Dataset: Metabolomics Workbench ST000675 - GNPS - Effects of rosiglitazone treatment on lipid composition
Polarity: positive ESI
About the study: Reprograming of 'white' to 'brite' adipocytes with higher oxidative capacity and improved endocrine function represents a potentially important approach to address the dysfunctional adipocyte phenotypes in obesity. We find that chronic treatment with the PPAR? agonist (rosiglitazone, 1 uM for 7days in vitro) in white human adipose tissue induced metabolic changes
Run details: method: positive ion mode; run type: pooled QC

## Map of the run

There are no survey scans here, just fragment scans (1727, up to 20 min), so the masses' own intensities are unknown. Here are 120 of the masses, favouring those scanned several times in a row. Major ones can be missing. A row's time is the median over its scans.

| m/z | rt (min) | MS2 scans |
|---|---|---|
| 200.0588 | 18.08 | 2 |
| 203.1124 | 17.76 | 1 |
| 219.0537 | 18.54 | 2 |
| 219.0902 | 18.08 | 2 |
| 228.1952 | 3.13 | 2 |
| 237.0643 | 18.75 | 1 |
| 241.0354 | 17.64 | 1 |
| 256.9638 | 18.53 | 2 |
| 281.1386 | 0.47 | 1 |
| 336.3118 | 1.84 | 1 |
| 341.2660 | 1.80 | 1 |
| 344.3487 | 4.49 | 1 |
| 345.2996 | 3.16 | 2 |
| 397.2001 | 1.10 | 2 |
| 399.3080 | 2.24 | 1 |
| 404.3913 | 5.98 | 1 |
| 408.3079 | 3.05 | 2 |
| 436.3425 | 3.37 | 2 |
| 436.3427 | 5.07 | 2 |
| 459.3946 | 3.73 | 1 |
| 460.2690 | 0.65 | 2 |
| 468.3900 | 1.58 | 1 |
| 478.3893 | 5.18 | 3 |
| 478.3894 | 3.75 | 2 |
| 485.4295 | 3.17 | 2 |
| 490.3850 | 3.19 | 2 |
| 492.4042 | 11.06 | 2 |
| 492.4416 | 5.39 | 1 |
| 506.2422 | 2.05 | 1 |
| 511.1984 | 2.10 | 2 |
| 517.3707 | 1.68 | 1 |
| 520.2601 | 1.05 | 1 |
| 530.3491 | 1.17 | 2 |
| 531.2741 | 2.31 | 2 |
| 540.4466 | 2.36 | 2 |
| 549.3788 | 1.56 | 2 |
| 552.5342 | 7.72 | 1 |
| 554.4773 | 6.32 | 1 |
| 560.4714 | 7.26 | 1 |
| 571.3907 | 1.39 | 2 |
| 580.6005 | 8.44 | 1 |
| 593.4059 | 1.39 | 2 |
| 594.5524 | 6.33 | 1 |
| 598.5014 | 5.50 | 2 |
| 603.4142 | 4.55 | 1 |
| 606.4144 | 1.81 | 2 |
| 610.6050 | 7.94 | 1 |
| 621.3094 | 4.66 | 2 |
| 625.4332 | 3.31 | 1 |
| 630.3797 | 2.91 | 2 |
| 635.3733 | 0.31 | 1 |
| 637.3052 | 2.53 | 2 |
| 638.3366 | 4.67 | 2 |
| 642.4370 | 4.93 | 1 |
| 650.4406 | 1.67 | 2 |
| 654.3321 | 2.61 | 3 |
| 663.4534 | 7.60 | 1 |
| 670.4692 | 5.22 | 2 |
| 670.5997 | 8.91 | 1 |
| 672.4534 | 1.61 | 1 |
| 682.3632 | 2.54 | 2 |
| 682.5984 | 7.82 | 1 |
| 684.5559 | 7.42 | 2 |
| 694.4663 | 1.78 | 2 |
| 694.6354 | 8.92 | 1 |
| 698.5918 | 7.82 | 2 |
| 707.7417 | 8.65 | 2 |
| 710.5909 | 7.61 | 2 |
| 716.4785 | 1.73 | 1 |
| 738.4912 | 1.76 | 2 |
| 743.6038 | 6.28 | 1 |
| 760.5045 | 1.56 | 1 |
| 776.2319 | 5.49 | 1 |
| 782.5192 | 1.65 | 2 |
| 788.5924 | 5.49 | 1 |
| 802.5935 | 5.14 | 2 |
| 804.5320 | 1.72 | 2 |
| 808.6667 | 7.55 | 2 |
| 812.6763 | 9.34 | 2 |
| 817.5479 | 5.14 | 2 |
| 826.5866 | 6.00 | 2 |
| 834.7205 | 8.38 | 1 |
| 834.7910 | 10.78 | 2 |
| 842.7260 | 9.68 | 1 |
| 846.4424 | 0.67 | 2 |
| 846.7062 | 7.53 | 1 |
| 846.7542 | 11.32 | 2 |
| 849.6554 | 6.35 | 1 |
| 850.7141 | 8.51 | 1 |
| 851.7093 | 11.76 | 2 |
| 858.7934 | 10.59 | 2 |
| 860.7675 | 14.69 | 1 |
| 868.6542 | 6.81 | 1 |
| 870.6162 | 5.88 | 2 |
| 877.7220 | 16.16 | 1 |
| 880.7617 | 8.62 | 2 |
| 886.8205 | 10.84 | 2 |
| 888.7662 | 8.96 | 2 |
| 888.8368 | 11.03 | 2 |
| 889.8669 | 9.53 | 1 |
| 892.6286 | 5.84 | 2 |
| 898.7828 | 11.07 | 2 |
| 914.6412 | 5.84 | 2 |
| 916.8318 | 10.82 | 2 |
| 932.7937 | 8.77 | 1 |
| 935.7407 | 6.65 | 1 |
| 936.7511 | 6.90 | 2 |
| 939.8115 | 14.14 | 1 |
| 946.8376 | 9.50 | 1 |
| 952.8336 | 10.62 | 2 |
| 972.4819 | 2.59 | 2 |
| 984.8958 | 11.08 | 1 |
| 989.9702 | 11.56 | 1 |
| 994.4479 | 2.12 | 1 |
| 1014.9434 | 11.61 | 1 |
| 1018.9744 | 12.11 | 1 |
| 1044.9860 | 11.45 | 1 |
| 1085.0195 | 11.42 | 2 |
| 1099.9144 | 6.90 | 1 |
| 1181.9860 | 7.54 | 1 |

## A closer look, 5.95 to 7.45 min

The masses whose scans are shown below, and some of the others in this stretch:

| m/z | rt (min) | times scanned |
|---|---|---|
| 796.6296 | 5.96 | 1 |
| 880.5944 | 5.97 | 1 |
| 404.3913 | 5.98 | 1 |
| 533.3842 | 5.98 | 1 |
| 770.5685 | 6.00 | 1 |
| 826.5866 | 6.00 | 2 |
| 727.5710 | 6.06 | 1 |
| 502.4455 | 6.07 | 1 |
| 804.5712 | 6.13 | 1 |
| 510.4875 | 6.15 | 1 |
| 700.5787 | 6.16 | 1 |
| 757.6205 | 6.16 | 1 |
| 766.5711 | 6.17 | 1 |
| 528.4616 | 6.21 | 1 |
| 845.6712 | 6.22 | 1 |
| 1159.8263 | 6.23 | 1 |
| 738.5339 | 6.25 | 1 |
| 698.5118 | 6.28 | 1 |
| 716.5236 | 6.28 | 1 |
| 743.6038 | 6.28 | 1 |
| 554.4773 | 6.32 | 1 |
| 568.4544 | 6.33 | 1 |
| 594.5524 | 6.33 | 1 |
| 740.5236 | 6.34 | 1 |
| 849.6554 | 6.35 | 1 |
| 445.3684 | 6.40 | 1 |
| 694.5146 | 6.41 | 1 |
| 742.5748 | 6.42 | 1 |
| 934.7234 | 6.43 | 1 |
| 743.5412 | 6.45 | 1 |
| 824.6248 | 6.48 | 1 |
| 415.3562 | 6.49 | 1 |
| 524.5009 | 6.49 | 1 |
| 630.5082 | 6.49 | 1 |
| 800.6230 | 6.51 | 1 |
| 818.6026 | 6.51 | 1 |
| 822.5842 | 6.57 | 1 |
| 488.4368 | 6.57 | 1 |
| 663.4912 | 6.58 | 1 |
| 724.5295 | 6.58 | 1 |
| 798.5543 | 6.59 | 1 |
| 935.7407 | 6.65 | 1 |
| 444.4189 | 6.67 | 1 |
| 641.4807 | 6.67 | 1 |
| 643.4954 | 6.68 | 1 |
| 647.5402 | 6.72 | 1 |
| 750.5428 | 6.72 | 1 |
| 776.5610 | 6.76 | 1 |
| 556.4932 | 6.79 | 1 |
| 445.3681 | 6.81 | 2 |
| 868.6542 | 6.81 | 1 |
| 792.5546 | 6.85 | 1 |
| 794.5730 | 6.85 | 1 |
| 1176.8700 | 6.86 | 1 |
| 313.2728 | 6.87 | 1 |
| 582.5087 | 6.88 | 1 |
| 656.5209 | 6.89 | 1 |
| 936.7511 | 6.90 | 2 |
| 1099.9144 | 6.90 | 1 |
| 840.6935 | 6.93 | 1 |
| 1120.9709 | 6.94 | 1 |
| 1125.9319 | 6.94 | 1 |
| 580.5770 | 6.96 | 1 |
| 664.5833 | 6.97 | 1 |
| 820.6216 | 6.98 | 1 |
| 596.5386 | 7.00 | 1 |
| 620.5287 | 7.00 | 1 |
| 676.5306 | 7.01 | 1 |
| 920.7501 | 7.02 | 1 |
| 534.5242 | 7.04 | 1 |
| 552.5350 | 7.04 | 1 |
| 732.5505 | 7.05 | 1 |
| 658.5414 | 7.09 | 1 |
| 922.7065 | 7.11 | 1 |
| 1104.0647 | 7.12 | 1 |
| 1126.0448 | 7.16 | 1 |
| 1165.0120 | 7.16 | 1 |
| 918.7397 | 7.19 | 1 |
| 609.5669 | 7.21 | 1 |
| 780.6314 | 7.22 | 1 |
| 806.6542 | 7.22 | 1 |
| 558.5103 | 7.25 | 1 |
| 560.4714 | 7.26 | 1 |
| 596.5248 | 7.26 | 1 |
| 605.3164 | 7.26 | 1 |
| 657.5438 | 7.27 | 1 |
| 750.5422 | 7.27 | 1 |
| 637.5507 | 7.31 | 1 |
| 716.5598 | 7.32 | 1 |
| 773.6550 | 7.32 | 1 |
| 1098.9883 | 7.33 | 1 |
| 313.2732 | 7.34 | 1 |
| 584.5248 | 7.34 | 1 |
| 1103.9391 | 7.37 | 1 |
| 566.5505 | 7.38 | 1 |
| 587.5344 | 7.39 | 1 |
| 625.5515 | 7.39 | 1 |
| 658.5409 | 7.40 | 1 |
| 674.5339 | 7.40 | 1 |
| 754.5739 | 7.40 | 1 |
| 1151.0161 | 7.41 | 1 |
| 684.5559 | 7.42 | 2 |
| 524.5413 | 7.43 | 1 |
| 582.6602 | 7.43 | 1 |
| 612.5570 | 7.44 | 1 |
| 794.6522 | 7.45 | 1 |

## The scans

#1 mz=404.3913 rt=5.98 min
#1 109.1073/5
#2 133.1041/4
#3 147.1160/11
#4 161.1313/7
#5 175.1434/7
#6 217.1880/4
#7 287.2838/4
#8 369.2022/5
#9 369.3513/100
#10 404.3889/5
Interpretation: Tentative formulas, best first: C27H50NO+, score 0.22.

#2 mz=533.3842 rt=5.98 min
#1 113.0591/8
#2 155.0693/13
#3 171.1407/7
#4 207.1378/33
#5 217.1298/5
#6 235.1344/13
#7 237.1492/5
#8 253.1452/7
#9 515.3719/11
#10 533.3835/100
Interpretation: The ion is C32H53O6+. (p = 0.96).
Peaks: 533.3835 C32H53O6+ precursor; 515.3719 C32H51O5+ (H2O lost); 253.1452 C14H21O4+; 237.1492 C14H21O3+; 235.1344 C14H19O3+; 207.1378 C13H19O2+; 113.0591 C6H9O2+

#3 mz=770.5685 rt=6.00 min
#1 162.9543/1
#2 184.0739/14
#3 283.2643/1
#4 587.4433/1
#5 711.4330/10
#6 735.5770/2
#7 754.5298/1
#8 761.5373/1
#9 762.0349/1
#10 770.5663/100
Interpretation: Tentative composition C43H81NO8P+. This scan alone may not settle the call. (p = 0.74).
Peaks: 770.5663 C43H81NO8P+ precursor; 587.4433 C33H64O6P+; 283.2643 C18H35O2+; 184.0739 C5H15NO4P+

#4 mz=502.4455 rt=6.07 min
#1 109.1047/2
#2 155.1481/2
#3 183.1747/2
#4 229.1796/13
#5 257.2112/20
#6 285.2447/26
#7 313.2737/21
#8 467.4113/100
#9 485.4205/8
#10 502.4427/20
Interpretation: DG 26:0, C29H56O5, [M+NH4]+; diacylglycerol by its class-specific fragments.
Peaks: 502.4427 C29H60NO5+ precursor; 485.4205 C29H57O5+ (NH3 lost); 467.4113 C29H55O4+ (H2O + NH3 lost); 313.2737 C19H37O3+; 285.2447 C17H33O3+; 257.2112 C15H29O3+; 229.1796 C13H25O3+

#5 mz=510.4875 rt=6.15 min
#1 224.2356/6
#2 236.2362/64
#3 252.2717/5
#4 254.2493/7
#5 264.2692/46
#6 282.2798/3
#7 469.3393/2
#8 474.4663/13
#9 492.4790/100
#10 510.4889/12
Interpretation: [M+H]+ of Cer 32:1;O2, C32H63NO3 (rule-based lipid annotation).
Peaks: 510.4889 C32H64NO3+ precursor; 492.4790 C32H62NO2+ (H2O lost); 474.4663 C32H60NO+ (2 H2O lost); 264.2692 C18H34N+; 254.2493 C16H32NO+

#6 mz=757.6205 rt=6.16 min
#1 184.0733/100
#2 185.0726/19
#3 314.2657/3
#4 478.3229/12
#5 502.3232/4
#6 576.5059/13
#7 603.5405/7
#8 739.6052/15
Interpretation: Fragments are those of a sphingomyelin. Mass fits SM 38:2;O2, C43H85N2O6P, as [M+H]+.
Peaks: 184.0733 C5H15NO4P+

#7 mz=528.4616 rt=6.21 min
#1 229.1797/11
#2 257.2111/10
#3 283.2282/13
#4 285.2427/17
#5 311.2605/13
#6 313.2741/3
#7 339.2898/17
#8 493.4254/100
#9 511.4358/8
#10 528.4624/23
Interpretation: Likely formula C31H58O5 ([M+NH4]+, ion C31H62NO5+). (p = 0.99).
Peaks: 528.4624 C31H62NO5+ precursor; 511.4358 C31H59O5+ (NH3 lost); 493.4254 C31H57O4+ (H2O + NH3 lost); 339.2898 C21H39O3+; 311.2605 C19H35O3+; 285.2427 C17H33O3+; 283.2282 C17H31O3+; 257.2111 C15H29O3+; 229.1797 C13H25O3+

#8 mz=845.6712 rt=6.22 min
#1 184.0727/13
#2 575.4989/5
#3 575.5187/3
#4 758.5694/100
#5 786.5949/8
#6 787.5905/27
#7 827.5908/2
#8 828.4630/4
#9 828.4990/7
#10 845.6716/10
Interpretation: Tentative composition C47H94N2O8P+.
Peaks: 845.6716 C47H94N2O8P+ precursor; 758.5694 C42H81NO8P+ (C5H13N lost); 184.0727 C5H15NO4P+

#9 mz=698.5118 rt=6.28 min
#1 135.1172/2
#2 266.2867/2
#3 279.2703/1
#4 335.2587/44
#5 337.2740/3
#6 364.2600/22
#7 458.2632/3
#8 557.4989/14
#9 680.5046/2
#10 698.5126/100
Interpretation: Likely formula C39H72NO7P ([M+H]+, ion C39H73NO7P+). (p = 1.00).
Peaks: 698.5126 C39H73NO7P+ precursor; 364.2600 C18H39NO4P+; 337.2740 C21H37O3+; 335.2587 C21H35O3+

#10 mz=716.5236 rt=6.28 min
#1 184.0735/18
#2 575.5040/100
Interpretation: The ion is C39H75NO8P+. (p = 0.95).
Peaks: 575.5040 C37H67O4+; 184.0735 C5H15NO4P+

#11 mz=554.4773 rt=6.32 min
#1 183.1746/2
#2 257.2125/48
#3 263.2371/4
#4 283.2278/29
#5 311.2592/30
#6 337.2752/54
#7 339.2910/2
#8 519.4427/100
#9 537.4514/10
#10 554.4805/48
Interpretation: DG 30:2, C33H60O5, [M+NH4]+; diacylglycerol by its class-specific fragments.
Peaks: 554.4805 C33H64NO5+ precursor; 537.4514 C33H61O5+ (NH3 lost); 519.4427 C33H59O4+ (H2O + NH3 lost); 337.2752 C21H37O3+; 311.2592 C19H35O3+; 283.2278 C17H31O3+; 263.2371 C18H31O+; 257.2125 C15H29O3+

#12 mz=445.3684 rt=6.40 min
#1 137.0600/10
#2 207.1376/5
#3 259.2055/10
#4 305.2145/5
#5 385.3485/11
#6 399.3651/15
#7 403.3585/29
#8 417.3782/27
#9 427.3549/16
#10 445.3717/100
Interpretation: Tentative composition C29H49O3+. (p = 0.85).
Peaks: 445.3717 C29H49O3+ precursor; 403.3585 C27H47O2+ (C2H2O lost); 399.3651 C28H47O+ (CH2O2 lost); 385.3485 C27H45O+ (C2H4O2 lost); 259.2055 C18H27O+; 207.1376 C13H19O2+; 137.0600 C8H9O2+

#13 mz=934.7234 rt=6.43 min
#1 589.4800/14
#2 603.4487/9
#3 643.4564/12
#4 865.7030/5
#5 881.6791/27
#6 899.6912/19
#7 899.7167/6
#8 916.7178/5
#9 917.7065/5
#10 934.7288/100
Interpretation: Mass differences fit H2O to 916.7178, H2O + NH3 to 899.6912.

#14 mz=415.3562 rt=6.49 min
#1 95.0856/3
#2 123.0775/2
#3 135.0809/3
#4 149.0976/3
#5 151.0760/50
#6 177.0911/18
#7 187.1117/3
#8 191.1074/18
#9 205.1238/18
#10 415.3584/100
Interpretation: Tentative composition C28H47O2+. (p = 0.87).
Peaks: 415.3584 C28H47O2+ precursor; 205.1238 C13H17O2+; 191.1074 C12H15O2+; 187.1117 C13H15O+; 177.0911 C11H13O2+; 151.0760 C9H11O2+; 135.0809 C9H11O+; 95.0856 C7H11+
Chance of each structure for C28H46O2 [M+H]+: CC(C)=CCCC(C)CCCC(C)CCCC1(C)CCc2cc(O)c(C)c(C)c2O1 0.28; CC(C)=CCCC(C)CCCC(C)CCCC1(C)CCc2c(C)c(O)cc(C)c2O1 0.13; none of these 0.59

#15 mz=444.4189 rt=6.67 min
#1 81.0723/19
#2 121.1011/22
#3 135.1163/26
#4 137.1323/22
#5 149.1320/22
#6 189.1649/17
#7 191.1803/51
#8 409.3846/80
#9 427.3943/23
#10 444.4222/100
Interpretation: Likely formula C30H50O ([M+NH4]+, ion C30H54NO+). (p = 0.85).
Peaks: 444.4222 C30H54NO+ precursor; 427.3943 C30H51O+ (NH3 lost); 409.3846 C30H49+ (H2O + NH3 lost); 191.1803 C14H23+; 189.1649 C14H21+; 149.1320 C11H17+; 137.1323 C10H17+; 135.1163 C10H15+; 121.1011 C9H13+

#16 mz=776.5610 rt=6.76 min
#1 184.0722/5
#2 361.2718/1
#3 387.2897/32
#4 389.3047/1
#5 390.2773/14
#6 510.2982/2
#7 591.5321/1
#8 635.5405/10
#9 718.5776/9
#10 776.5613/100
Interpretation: The ion is C45H79NO7P+. (p = 0.99). Class: Glycerophospholipids.
Peaks: 776.5613 C45H79NO7P+ precursor; 635.5405 C43H71O3+; 510.2982 C27H45NO6P+; 390.2773 C20H41NO4P+; 387.2897 C25H39O3+

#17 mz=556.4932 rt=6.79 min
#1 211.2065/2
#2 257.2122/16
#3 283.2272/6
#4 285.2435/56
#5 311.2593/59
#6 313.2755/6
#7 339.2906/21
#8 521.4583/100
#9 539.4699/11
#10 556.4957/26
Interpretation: DG 30:1, C33H62O5, [M+NH4]+; diacylglycerol by its class-specific fragments.
Peaks: 556.4957 C33H66NO5+ precursor; 539.4699 C33H63O5+ (NH3 lost); 521.4583 C33H61O4+ (H2O + NH3 lost); 339.2906 C21H39O3+; 313.2755 C19H37O3+; 311.2593 C19H35O3+; 285.2435 C17H33O3+; 283.2272 C17H31O3+; 257.2122 C15H29O3+

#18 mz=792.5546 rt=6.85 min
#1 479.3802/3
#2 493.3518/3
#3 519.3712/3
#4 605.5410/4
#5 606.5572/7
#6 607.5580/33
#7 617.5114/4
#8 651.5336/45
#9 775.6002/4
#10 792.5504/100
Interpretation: [M+H]+ of PE 40:6, C45H78NO8P (rule-based lipid annotation).

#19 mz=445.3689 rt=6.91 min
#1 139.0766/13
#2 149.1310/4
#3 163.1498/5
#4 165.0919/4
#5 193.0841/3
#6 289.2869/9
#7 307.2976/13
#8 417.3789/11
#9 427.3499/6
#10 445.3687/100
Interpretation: Small ions: 139.0766 C8H11O2+.

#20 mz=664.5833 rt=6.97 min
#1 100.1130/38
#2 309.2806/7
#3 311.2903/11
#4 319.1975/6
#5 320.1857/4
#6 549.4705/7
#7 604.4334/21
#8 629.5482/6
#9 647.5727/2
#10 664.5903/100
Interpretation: Mass differences fit H2O + NH3 to 629.5482. Small ions: 100.1130 C6H14N+.

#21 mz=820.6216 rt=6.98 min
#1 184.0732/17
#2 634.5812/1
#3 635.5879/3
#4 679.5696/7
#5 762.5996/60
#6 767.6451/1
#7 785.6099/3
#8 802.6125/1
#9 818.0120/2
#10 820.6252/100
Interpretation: Tentative composition C48H87NO7P+.

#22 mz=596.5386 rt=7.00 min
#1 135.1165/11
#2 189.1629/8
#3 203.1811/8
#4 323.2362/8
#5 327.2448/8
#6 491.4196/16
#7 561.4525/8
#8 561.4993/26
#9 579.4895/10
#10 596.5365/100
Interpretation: Small ions: 135.1165 C10H15+.

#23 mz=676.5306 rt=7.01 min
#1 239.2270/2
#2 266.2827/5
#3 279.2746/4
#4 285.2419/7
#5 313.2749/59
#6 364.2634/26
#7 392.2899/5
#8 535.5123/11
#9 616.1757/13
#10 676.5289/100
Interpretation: Tentatively the lipid PE O-32:1 (C37H74NO7P, [M+H]+). (p = 0.61).
Peaks: 676.5289 C37H75NO7P+ precursor; 535.5123 C35H67O3+; 313.2749 C19H37O3+; 285.2419 C17H33O3+

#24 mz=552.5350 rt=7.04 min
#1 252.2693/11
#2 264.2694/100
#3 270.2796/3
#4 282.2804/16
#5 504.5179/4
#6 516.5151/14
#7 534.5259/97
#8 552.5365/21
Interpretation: Fragments are those of a ceramide. Mass fits Cer 18:1;O2/17:0, C35H69NO3, as [M+H]+.
Peaks: 552.5365 C35H70NO3+ precursor; 534.5259 C35H68NO2+ (H2O lost); 516.5151 C35H66NO+ (2 H2O lost); 504.5179 C34H66NO+ (CH4O2 lost); 282.2804 C18H36NO+; 264.2694 C18H34N+; 252.2693 C17H34N+

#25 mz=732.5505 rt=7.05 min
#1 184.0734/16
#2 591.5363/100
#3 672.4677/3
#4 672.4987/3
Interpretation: Tentative composition C40H79NO8P+. (p = 0.82).
Peaks: 591.5363 C38H71O4+; 184.0734 C5H15NO4P+

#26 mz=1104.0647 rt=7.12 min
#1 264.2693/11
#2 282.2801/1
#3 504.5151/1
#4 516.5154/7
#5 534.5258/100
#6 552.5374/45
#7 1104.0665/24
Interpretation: Appears at about the same time as scan 24, and the two masses fit one molecule, C35H69NO3, as [M+H]+ there and [2M+H]+ here. The ion is then C70H139N2O6+.

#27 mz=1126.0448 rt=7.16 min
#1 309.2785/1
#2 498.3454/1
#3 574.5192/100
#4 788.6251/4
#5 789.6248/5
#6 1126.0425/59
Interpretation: Tentative composition C70H138N2NaO6+. This ion alone may not settle the call. Much of the strong signal is not assigned to this ion.

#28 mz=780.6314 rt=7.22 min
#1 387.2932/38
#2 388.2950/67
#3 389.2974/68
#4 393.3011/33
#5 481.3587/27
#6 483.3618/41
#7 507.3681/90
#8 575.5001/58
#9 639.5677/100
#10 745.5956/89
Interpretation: Mass differences fit H2O + NH3 to 745.5956.

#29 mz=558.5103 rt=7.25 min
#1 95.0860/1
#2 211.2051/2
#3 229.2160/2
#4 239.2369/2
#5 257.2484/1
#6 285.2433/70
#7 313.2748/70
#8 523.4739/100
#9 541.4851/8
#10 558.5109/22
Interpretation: Lipid: DG 14:0_16:0 (C33H64O5, [M+NH4]+).
Peaks: 558.5109 C33H68NO5+ precursor; 541.4851 C33H65O5+ (NH3 lost); 523.4739 C33H63O4+ (H2O + NH3 lost); 313.2748 C19H37O3+; 285.2433 C17H33O3+

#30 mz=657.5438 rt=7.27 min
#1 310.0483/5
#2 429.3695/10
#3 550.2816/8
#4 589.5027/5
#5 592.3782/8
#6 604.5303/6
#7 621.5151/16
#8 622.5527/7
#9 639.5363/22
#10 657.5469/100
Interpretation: Tentative composition C42H73O5+.

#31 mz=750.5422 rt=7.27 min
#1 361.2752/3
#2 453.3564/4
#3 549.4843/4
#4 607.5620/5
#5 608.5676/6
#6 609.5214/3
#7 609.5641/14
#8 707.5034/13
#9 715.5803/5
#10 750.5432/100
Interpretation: Tentative composition C43H77NO7P+. (p = 0.56).
Peaks: 750.5432 C43H77NO7P+ precursor; 707.5034 C41H72O7P+ (C2H5N lost); 609.5641 C42H73O2+; 361.2752 C23H37O3+

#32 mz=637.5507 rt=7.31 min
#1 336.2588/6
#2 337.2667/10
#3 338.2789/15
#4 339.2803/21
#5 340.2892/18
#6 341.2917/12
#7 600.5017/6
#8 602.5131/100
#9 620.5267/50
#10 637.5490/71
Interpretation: Tentative composition C38H73N2O5+. (p = 0.59).
Peaks: 637.5490 C38H73N2O5+ precursor; 620.5267 C38H70NO5+ (NH3 lost); 602.5131 C38H68NO4+ (H2O + NH3 lost); 340.2892 C23H36N2+•; 339.2803 C23H35N2+; 337.2667 C23H33N2+
Chance of each structure for C38H69NO5 [M+NH4]+: CCCCCC=CCC=CCCCCCCCC(=O)OC(CO)COC(=O)CCCCCCCC=CCCCCCCCN (in silico) 0.07; CCCCCC=CCC=CCCCCCCCC(=O)OC(CCCCCCCCC)CCCCCCCC(=O)NCC(=O)O 0.06; none of these 0.87

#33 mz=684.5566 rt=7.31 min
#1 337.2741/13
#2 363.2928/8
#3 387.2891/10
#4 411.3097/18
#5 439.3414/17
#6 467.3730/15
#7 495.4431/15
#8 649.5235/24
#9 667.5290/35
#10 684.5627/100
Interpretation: Tentative composition C43H74NO5+. (p = 0.89).
Peaks: 684.5627 C43H74NO5+ precursor; 667.5290 C43H71O5+ (NH3 lost); 649.5235 C43H69O4+ (H2O + NH3 lost); 495.4431 C31H59O4+; 467.3730 C28H51O5+; 439.3414 C26H47O5+; 411.3097 C24H43O5+; 387.2891 C25H39O3+; 363.2928 C26H37N+•; 337.2741 C21H37O3+

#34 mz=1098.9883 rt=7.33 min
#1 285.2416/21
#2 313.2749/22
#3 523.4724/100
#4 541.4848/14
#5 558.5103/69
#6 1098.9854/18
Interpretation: Elutes with scan 29, and the two masses fit one molecule, C33H64O5, as [M+NH4]+ there and [2M+NH4]+ here. The ion is then C66H132NO10+.

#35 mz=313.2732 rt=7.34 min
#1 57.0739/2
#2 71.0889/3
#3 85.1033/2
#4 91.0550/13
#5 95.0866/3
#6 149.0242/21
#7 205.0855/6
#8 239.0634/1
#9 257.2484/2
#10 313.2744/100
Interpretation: The ion is C19H37O3+. May be an in-source fragment.

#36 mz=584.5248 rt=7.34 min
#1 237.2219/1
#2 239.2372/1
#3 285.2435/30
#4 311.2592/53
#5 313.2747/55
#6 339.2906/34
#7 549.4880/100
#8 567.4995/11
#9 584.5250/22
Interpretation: [M+NH4]+ of DG 32:1, C35H66O5 (rule-based lipid annotation).
Peaks: 584.5250 C35H70NO5+ precursor; 567.4995 C35H67O5+ (NH3 lost); 549.4880 C35H65O4+ (H2O + NH3 lost); 339.2906 C21H39O3+; 313.2747 C19H37O3+; 311.2592 C19H35O3+; 285.2435 C17H33O3+

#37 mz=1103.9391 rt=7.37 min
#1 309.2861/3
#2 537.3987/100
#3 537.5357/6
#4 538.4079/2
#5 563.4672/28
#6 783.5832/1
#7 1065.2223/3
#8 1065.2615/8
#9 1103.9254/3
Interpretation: The ion is C66H128NaO10+. This ion alone may not settle the call. Much of the strong signal is not assigned to this ion.

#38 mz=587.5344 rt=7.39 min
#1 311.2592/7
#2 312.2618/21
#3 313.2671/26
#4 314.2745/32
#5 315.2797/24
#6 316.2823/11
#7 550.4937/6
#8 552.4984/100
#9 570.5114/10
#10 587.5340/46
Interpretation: Mass differences fit H2O + NH3 to 552.4984. Tentative formulas, best first: C34H71N2O5+, score 0.75. The first would be C34H67NO5 as [M+NH4]+. If C34H71N2O5+: peaks explained: 570.5114 C34H68NO5+, 552.4984 C34H66NO4+, 315.2797 C21H35N2+, 311.2592 C19H35O3+.

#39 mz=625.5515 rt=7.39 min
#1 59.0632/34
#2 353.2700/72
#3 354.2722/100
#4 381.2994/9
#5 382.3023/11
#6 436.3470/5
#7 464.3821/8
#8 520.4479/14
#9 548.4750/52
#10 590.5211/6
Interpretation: The ion is C37H73N2O5+. This ion alone may not settle the call.

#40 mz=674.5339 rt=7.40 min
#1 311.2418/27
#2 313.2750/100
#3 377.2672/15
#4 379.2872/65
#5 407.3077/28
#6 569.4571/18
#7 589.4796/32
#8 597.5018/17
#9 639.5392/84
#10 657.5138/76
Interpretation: Tentative composition C41H72NO6+. This scan alone may not settle the call. (p = 0.73).
Peaks: 657.5138 C41H69O6+ (NH3 lost); 569.4571 C37H61O4+; 379.2872 C23H39O4+; 313.2750 C19H37O3+

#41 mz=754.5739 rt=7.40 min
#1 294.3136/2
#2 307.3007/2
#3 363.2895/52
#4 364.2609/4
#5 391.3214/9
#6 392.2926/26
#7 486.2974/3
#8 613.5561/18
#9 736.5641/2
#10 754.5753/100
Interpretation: Tentatively the lipid PE O-38:4 (C43H80NO7P, [M+H]+). (p = 0.60).
Peaks: 754.5753 C43H81NO7P+ precursor; 736.5641 C43H79NO6P+ (H2O lost); 613.5561 C41H73O3+; 486.2974 C25H45NO6P+; 392.2926 C20H43NO4P+; 391.3214 C25H43O3+; 364.2609 C18H39NO4P+; 363.2895 C23H39O3+

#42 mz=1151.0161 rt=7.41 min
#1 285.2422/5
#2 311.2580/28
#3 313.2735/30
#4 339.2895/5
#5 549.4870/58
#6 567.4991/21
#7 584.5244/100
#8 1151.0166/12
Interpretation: Appears at about the same time as scan 36, and the two masses fit one molecule, C35H66O5, as [M+NH4]+ there and [2M+NH4]+ here. The ion is then C70H136NO10+.

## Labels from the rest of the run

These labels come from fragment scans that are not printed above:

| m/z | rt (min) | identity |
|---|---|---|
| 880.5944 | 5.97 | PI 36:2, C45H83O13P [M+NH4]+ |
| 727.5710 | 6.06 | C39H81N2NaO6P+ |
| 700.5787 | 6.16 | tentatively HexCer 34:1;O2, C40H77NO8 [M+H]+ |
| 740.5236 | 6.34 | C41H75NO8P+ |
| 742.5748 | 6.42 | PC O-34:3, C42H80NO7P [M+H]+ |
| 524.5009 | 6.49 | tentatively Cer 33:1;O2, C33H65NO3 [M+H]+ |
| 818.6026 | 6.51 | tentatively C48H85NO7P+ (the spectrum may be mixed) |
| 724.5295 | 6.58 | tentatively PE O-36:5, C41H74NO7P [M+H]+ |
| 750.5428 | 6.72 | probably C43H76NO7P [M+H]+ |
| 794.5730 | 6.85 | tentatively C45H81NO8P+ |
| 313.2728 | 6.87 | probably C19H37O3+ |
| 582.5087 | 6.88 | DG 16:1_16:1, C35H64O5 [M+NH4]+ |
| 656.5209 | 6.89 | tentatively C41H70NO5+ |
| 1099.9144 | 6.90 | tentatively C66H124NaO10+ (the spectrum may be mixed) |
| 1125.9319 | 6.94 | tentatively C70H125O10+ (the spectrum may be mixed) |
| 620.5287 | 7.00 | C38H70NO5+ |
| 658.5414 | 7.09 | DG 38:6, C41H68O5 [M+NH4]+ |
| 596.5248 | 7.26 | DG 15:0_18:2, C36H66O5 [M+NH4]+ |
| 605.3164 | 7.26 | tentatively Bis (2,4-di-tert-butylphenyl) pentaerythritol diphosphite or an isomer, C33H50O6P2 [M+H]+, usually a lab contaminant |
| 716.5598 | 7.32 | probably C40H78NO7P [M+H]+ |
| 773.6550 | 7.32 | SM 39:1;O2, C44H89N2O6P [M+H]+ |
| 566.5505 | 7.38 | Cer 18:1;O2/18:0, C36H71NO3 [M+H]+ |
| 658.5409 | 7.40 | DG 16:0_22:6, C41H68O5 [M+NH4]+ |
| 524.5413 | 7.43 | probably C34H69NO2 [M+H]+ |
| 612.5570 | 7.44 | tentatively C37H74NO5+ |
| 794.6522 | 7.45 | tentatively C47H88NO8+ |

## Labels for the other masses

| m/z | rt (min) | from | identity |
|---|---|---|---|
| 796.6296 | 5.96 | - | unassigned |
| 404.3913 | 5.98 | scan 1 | unassigned |
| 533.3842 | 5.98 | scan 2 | C32H53O6+ |
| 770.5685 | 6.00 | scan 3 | tentatively C43H81NO8P+ |
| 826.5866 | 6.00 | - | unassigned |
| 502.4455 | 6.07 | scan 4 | DG 26:0, C29H56O5 [M+NH4]+ |
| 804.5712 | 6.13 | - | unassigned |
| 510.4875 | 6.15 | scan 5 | Cer 32:1;O2, C32H63NO3 [M+H]+ |
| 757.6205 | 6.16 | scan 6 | SM 38:2;O2, C43H85N2O6P [M+H]+ |
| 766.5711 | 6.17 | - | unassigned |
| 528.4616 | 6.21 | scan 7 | probably C31H58O5 [M+NH4]+ |
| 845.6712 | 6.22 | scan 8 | tentatively C47H94N2O8P+ |
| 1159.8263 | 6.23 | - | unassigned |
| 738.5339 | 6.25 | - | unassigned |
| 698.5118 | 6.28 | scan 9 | probably C39H72NO7P [M+H]+ |
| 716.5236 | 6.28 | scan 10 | C39H75NO8P+ |
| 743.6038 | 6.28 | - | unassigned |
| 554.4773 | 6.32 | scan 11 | DG 30:2, C33H60O5 [M+NH4]+ |
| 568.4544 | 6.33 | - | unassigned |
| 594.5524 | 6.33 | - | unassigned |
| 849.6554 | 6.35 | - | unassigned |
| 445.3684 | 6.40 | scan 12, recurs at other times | tentatively C29H49O3+ (perhaps background, or a peak's tail) |
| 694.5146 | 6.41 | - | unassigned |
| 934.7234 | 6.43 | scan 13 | unassigned |
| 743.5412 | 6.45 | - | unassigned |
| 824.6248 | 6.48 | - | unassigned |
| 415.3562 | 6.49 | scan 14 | tentatively C28H47O2+ |
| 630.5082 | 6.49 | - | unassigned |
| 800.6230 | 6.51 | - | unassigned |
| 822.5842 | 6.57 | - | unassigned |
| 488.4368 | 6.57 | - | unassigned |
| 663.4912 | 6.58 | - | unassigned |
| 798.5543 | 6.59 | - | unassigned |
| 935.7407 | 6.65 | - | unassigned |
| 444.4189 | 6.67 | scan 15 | probably C30H50O [M+NH4]+ |
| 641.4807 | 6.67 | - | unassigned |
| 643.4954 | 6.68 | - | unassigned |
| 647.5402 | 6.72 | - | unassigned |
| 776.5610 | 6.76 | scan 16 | C45H79NO7P+ |
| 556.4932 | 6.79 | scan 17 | DG 30:1, C33H62O5 [M+NH4]+ |
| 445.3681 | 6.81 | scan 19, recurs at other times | unassigned (perhaps background, or a peak's tail) |
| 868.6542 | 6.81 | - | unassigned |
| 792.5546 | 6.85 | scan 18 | PE 40:6, C45H78NO8P [M+H]+ |
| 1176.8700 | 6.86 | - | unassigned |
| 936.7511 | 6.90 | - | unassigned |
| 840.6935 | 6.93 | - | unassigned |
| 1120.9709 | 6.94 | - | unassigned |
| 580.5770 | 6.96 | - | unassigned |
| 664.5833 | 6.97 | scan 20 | unassigned |
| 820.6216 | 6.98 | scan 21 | tentatively C48H87NO7P+ |
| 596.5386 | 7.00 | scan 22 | unassigned |
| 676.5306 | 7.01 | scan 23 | tentatively PE O-32:1, C37H74NO7P [M+H]+ |
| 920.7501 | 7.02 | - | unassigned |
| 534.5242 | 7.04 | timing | probably [M+H-H2O]+ of the molecule that gives 552.5350 (Cer 18:1;O2/17:0) |
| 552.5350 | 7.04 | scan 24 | Cer 18:1;O2/17:0, C35H69NO3 [M+H]+ |
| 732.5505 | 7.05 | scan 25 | tentatively C40H79NO8P+ |
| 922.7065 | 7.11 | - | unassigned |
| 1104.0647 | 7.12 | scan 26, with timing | probably [2M+H]+ of the molecule that gives 552.5350 (Cer 18:1;O2/17:0) |
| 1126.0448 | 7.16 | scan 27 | tentatively C70H138N2NaO6+ (the spectrum may be mixed) |
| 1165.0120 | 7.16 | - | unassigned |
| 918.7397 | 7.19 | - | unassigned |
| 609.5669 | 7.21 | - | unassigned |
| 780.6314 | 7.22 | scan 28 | unassigned |
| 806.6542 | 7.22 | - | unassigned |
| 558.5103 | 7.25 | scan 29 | DG 14:0_16:0, C33H64O5 [M+NH4]+ |
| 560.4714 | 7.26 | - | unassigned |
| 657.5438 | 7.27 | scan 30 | tentatively C42H73O5+ |
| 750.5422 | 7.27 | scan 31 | tentatively C43H77NO7P+ |
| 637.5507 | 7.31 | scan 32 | tentatively C38H73N2O5+ |
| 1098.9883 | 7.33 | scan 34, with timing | probably [2M+NH4]+ of the molecule that gives 558.5103 (DG 14:0_16:0) |
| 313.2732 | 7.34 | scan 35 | probably C19H37O3+ |
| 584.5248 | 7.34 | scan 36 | DG 32:1, C35H66O5 [M+NH4]+ |
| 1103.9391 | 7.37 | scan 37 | probably C66H128NaO10+ (the spectrum may be mixed) |
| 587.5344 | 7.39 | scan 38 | unassigned |
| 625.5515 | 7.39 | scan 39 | probably C37H73N2O5+ |
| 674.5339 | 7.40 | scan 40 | tentatively C41H72NO6+ |
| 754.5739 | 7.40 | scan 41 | tentatively PE O-38:4, C43H80NO7P [M+H]+ |
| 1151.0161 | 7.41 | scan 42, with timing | probably [2M+NH4]+ of the molecule that gives 584.5248 (DG 32:1) |
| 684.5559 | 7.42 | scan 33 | tentatively C43H74NO5+ |
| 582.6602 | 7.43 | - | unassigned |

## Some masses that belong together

- At 7.04 min, 3 masses probably come from one molecule, Cer 18:1;O2/17:0 (C35H69NO3): 552.5350 [M+H]+, 534.5242 [M+H-H2O]+ and 1104.0647 [2M+H]+.
- At 7.25 min, 2 masses probably come from one molecule, DG 14:0_16:0 (C33H64O5): 558.5103 [M+NH4]+ and 1098.9883 [2M+NH4]+.
- At 7.34 min, 2 masses probably come from one molecule, DG 32:1 (C35H66O5): 584.5248 [M+NH4]+ and 1151.0161 [2M+NH4]+.